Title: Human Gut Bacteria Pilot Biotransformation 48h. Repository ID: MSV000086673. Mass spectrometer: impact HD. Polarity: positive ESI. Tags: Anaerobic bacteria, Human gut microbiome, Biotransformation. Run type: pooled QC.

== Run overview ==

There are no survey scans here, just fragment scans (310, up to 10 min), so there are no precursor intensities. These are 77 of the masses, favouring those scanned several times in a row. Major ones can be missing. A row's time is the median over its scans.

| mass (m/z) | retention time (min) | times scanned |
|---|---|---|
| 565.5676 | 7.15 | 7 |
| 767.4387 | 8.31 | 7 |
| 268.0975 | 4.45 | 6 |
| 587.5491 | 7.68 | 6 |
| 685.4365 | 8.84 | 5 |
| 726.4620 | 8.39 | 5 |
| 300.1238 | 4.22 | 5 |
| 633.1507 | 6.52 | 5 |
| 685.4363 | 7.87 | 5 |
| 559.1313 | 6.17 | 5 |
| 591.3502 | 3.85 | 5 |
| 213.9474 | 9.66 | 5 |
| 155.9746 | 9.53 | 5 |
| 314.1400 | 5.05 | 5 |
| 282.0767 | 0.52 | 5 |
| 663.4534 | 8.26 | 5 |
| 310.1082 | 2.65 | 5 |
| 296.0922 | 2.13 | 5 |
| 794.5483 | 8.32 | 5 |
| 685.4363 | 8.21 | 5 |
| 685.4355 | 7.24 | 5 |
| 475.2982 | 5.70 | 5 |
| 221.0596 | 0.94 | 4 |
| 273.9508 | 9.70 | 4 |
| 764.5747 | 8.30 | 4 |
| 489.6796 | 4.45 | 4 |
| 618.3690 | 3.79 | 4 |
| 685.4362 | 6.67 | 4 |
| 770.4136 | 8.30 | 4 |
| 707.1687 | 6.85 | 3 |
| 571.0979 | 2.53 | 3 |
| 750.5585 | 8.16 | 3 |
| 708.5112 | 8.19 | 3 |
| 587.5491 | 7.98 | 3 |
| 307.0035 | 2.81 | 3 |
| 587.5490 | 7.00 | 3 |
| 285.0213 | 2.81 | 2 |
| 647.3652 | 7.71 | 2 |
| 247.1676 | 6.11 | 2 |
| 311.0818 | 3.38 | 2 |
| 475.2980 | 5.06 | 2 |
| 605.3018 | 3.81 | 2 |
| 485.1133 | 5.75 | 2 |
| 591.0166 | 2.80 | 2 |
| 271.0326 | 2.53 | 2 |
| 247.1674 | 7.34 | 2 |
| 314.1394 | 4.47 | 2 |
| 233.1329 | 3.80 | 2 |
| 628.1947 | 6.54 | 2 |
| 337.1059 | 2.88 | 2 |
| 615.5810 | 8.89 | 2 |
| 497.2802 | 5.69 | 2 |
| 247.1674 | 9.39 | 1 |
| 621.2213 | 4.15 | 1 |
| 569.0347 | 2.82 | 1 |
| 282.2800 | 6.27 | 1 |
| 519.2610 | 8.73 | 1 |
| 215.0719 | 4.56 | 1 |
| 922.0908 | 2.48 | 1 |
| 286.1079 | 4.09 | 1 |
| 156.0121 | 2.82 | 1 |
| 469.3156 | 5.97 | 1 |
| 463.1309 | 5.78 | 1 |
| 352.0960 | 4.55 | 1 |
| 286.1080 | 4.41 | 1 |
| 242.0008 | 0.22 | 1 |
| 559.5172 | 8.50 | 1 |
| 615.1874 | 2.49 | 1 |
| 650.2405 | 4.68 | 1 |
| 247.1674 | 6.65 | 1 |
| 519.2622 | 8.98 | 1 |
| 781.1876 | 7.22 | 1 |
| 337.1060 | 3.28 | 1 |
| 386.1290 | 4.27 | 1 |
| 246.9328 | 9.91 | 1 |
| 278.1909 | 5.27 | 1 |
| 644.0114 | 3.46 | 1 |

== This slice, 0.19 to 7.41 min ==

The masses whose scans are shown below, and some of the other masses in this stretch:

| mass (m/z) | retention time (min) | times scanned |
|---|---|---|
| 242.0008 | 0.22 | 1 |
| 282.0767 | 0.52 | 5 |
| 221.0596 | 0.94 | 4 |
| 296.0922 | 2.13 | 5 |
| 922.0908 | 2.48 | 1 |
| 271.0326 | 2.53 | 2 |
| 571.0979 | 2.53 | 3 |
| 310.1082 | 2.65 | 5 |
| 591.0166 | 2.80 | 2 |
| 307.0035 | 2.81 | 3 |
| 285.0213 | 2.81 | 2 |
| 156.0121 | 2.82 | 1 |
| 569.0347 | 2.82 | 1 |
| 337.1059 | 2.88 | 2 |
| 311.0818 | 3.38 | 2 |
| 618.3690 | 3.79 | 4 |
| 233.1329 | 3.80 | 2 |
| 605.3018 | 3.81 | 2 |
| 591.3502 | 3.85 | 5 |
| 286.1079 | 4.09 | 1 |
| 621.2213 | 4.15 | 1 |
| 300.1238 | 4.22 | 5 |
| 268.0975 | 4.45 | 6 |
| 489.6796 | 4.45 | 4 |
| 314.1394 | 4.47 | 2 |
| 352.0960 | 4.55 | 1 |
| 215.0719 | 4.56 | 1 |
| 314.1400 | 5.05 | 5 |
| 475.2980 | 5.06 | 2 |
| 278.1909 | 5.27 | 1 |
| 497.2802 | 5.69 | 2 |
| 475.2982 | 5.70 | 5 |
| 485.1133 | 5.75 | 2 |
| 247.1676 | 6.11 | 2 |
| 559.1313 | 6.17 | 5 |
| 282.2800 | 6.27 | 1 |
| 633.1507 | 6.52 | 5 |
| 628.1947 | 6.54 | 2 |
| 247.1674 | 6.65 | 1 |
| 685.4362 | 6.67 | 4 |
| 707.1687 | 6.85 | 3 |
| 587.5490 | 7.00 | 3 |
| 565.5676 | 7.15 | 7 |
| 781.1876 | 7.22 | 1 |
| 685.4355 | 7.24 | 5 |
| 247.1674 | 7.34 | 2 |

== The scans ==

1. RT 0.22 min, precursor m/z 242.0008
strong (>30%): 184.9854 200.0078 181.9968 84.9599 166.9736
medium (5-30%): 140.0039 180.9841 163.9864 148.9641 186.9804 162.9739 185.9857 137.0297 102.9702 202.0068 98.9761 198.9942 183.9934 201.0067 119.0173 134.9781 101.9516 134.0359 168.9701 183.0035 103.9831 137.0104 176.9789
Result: Neutral losses: HNCO to 198.9942. No confident formula. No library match.

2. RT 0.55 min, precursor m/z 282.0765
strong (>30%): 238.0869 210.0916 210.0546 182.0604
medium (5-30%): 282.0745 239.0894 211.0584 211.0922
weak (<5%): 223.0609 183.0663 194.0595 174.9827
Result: Neutral losses: CO2 to 238.0869. Peaks explained: 238.0869 C15H12NO2+, 210.0916 C14H12NO+. Likely formula C16H11NO4 ([M+H]+, ion C16H12NO4+).

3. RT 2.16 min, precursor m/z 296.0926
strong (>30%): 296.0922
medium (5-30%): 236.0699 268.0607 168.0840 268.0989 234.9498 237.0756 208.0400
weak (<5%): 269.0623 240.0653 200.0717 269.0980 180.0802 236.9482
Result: Neutral losses: CO to 268.0989, C2H4 to 268.0607, C2H4O2 to 236.0699. Assigned ions: 268.0607 C15H10NO4+, 236.0699 C15H10NO2+. Best ion formula, uncertain: C17H14NO4+.

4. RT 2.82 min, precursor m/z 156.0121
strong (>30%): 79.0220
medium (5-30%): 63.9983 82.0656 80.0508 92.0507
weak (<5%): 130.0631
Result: Composition C6H6NO2S+; not identified further. Much of the strong signal is not assigned to this ion.

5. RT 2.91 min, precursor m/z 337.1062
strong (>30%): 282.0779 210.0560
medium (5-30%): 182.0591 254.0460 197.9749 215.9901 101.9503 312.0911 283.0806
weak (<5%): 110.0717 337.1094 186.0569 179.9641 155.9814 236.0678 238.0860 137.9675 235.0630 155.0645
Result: Reads as metal adduct ion.

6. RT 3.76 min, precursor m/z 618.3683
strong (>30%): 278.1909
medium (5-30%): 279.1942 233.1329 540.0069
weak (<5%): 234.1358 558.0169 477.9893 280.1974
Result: Ranked ion formulas (unconfirmed): C27H56NO14+, score 0.52. The first would be C27H52O14 as [M+NH4]+. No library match.

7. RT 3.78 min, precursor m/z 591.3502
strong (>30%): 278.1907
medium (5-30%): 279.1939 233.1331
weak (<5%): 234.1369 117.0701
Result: Ranked ion formulas (unconfirmed): C28H51N2O11+, score 0.09. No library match.

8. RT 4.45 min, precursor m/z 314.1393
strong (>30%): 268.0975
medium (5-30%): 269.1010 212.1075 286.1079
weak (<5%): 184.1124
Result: [M+H]+ of C18H19NO4: Coumarin 314, CCOC(=O)c1cc2cc3c4c(c2oc1=O)CCCN4CCC3, or an isomer much like it. Class: Coumarins and derivatives.
Chance of each structure for C18H19NO4 [M+H]+:
  Coumarin 314, CCOC(=O)c1cc2cc3c4c(c2oc1=O)CCCN4CCC3, p=45%
  not listed, p=55%

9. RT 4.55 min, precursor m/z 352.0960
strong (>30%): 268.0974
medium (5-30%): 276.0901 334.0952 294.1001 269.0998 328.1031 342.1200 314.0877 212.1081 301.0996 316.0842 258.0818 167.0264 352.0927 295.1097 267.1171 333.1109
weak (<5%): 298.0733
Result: Elutes with scan 8, and the two masses fit one molecule, C18H19NO4, as [M+H]+ there and [M+K]+ here. [M+K]+ of C18H19NO4, probably Coumarin 314, CCOC(=O)c1cc2cc3c4c(c2oc1=O)CCCN4CCC3. Class: Coumarins and derivatives.
Chance of each structure for C18H19NO4 [M+K]+:
  Coumarin 314, CCOC(=O)c1cc2cc3c4c(c2oc1=O)CCCN4CCC3, p=85%
  not listed, p=15%

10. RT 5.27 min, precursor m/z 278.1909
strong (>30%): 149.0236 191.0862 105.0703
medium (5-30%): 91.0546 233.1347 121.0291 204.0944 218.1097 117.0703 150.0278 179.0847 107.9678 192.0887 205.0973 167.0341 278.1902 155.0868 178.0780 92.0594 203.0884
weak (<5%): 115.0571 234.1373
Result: Neutral losses: C2H7N to 233.1347. Composition C20H24N+; not identified further. Class: Dibenzocycloheptenes.

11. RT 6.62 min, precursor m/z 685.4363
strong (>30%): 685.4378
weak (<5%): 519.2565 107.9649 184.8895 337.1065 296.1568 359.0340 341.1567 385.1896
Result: Best ion formula, uncertain: C42H63NaO4P+. Another ion of the same compound would help confirm this.

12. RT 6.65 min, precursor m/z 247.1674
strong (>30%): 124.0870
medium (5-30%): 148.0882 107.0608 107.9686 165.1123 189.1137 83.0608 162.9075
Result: Fragment formulas: 189.1137 C10H13N4+, 148.0882 C8H10N3+, 124.0870 C6H10N3+, 107.0608 C6H7N2+. Best ion formula, uncertain: C12H19N6+.

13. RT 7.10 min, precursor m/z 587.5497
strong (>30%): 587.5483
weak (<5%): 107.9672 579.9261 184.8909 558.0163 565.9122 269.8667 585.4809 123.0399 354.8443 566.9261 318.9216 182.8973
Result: Reads as inorganic or metal-containing ion. This scan alone may not settle the call.

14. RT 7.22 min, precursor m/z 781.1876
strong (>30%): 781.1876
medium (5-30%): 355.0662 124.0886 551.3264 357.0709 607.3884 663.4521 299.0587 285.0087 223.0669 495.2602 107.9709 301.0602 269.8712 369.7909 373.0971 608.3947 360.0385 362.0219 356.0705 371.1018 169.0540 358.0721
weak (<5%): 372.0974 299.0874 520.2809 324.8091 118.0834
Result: Reads as siloxane background ion. This scan alone may not settle the call.

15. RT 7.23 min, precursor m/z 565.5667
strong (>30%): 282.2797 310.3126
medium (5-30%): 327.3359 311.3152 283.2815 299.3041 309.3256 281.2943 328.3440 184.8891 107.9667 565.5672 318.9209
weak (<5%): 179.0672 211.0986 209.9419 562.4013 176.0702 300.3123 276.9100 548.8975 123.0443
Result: Assigned product ions: 327.3359 C20H43N2O+, 310.3126 C20H40NO+, 282.2797 C18H36NO+. [M+H]+ of C36H72N2O2; probably N-[2-(hexadecanoylamino)ethyl]octadecanamide, CCCCCCCCCCCCCCCCCC(=O)NCCNC(=O)CCCCCCCCCCCCCCC or a near isomer.

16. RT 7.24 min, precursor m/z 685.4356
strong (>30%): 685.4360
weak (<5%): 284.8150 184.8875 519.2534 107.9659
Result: Reads as siloxane background ion. This scan alone may not settle the call.

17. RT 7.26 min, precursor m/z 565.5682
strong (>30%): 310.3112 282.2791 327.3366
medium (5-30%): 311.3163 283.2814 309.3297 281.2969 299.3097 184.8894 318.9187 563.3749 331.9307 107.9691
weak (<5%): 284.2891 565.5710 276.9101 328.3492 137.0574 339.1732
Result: Best ion formula, uncertain: C36H73N2O2+. This spectrum alone may not be enough to confirm it.
Chance of each structure for C36H72N2O2 [M+H]+:
  N-[2-(hexadecanoylamino)ethyl]octadecanamide, CCCCCCCCCCCCCCCCCC(=O)NCCNC(=O)CCCCCCCCCCCCCCC, p=11%
  CCCCCCCCCCCCCCCC(=O)NCCN(CC)C(=O)CCCCCCCCCCCCCCC (in silico), p=5%
  not listed, p=84%

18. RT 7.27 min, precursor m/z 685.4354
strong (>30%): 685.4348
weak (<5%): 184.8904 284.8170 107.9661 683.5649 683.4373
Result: Reads as siloxane background ion. This scan alone may not settle the call.

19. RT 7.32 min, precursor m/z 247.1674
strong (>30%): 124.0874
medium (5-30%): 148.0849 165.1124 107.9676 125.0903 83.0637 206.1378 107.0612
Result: Composition C12H19N6+; not identified further. This scan alone may not settle the call.

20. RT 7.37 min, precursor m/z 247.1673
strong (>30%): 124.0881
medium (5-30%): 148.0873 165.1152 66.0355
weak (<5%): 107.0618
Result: Best ion formula, uncertain: C12H19N6+.

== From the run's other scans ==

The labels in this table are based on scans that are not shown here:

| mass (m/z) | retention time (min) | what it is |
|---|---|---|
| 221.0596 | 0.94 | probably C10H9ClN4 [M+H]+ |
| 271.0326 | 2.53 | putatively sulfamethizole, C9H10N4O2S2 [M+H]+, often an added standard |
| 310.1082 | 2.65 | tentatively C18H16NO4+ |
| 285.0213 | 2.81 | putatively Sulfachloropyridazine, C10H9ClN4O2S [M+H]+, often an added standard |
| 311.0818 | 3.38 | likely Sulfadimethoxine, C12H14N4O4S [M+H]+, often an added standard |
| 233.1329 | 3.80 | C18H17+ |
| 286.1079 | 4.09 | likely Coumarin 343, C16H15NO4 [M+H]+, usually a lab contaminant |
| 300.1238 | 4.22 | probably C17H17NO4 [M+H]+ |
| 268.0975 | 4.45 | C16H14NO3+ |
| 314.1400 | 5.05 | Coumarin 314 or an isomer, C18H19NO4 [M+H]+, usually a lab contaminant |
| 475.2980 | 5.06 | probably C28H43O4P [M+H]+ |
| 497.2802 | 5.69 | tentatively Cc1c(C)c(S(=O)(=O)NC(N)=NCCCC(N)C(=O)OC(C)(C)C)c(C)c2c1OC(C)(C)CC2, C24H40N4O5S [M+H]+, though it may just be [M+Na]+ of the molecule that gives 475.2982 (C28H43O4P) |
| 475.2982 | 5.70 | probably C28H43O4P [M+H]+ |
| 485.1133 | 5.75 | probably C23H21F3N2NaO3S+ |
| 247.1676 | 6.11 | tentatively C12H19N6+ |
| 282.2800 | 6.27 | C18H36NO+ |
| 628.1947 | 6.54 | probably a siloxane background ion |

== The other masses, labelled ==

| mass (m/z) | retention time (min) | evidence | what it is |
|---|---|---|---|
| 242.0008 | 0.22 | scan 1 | unknown |
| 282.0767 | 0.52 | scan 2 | probably C16H11NO4 [M+H]+ |
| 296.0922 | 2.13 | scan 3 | tentatively C17H14NO4+ |
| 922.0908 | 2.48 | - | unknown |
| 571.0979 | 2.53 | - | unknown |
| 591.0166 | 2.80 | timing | probably [2M+Na]+ of the molecule that gives 285.0213 (putatively Sulfachloropyridazine), often an added standard |
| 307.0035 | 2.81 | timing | probably [M+Na]+ of the molecule that gives 285.0213 (putatively Sulfachloropyridazine), often an added standard |
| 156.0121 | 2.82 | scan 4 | probably C6H6NO2S+ (the spectrum may be mixed) |
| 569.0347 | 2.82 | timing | probably [2M+H]+ of the molecule that gives 285.0213 (putatively Sulfachloropyridazine), often an added standard |
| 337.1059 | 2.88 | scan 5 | probably a metal adduct ion |
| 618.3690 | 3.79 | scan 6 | unknown |
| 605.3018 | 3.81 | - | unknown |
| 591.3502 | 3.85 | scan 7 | unknown |
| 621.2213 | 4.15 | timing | probably [2M+Na]+ of the molecule that gives 300.1238 (C17H17NO4) |
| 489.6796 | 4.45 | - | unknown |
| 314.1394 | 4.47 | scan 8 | Coumarin 314 or an isomer, C18H19NO4 [M+H]+, usually a lab contaminant |
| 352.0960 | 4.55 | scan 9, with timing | probably [M+K]+ of the molecule that gives 314.1394 (Coumarin 314 or an isomer), usually a lab contaminant |
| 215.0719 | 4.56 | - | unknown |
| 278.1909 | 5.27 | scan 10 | C20H24N+ |
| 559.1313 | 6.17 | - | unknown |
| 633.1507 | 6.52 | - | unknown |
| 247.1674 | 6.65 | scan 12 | tentatively C12H19N6+ |
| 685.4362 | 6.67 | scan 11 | tentatively C42H63NaO4P+ |
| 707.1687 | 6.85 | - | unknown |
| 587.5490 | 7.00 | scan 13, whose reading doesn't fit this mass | unknown |
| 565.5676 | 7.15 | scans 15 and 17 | likely N-[2-(hexadecanoylamino)ethyl]octadecanamide or an isomer, C36H72N2O2 [M+H]+, usually a lab contaminant |
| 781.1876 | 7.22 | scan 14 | probably a siloxane background ion |
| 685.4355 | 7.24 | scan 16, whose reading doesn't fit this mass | unknown |
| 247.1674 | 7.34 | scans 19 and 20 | probably C12H19N6+ |

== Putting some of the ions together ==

- At 2.81 min, 4 masses probably come from one molecule, putatively Sulfachloropyridazine (C10H9ClN4O2S), often an added standard: 285.0213 [M+H]+, 307.0035 [M+Na]+, 569.0347 [2M+H]+ and 591.0166 [2M+Na]+.
- At 4.22 min, 2 masses probably come from one molecule, C17H17NO4: 300.1238 [M+H]+ and 621.2213 [2M+Na]+.
- At 4.47 min, 2 masses probably come from one molecule, Coumarin 314 or an isomer (C18H19NO4), usually a lab contaminant: 314.1394 [M+H]+ and 352.0960 [M+K]+.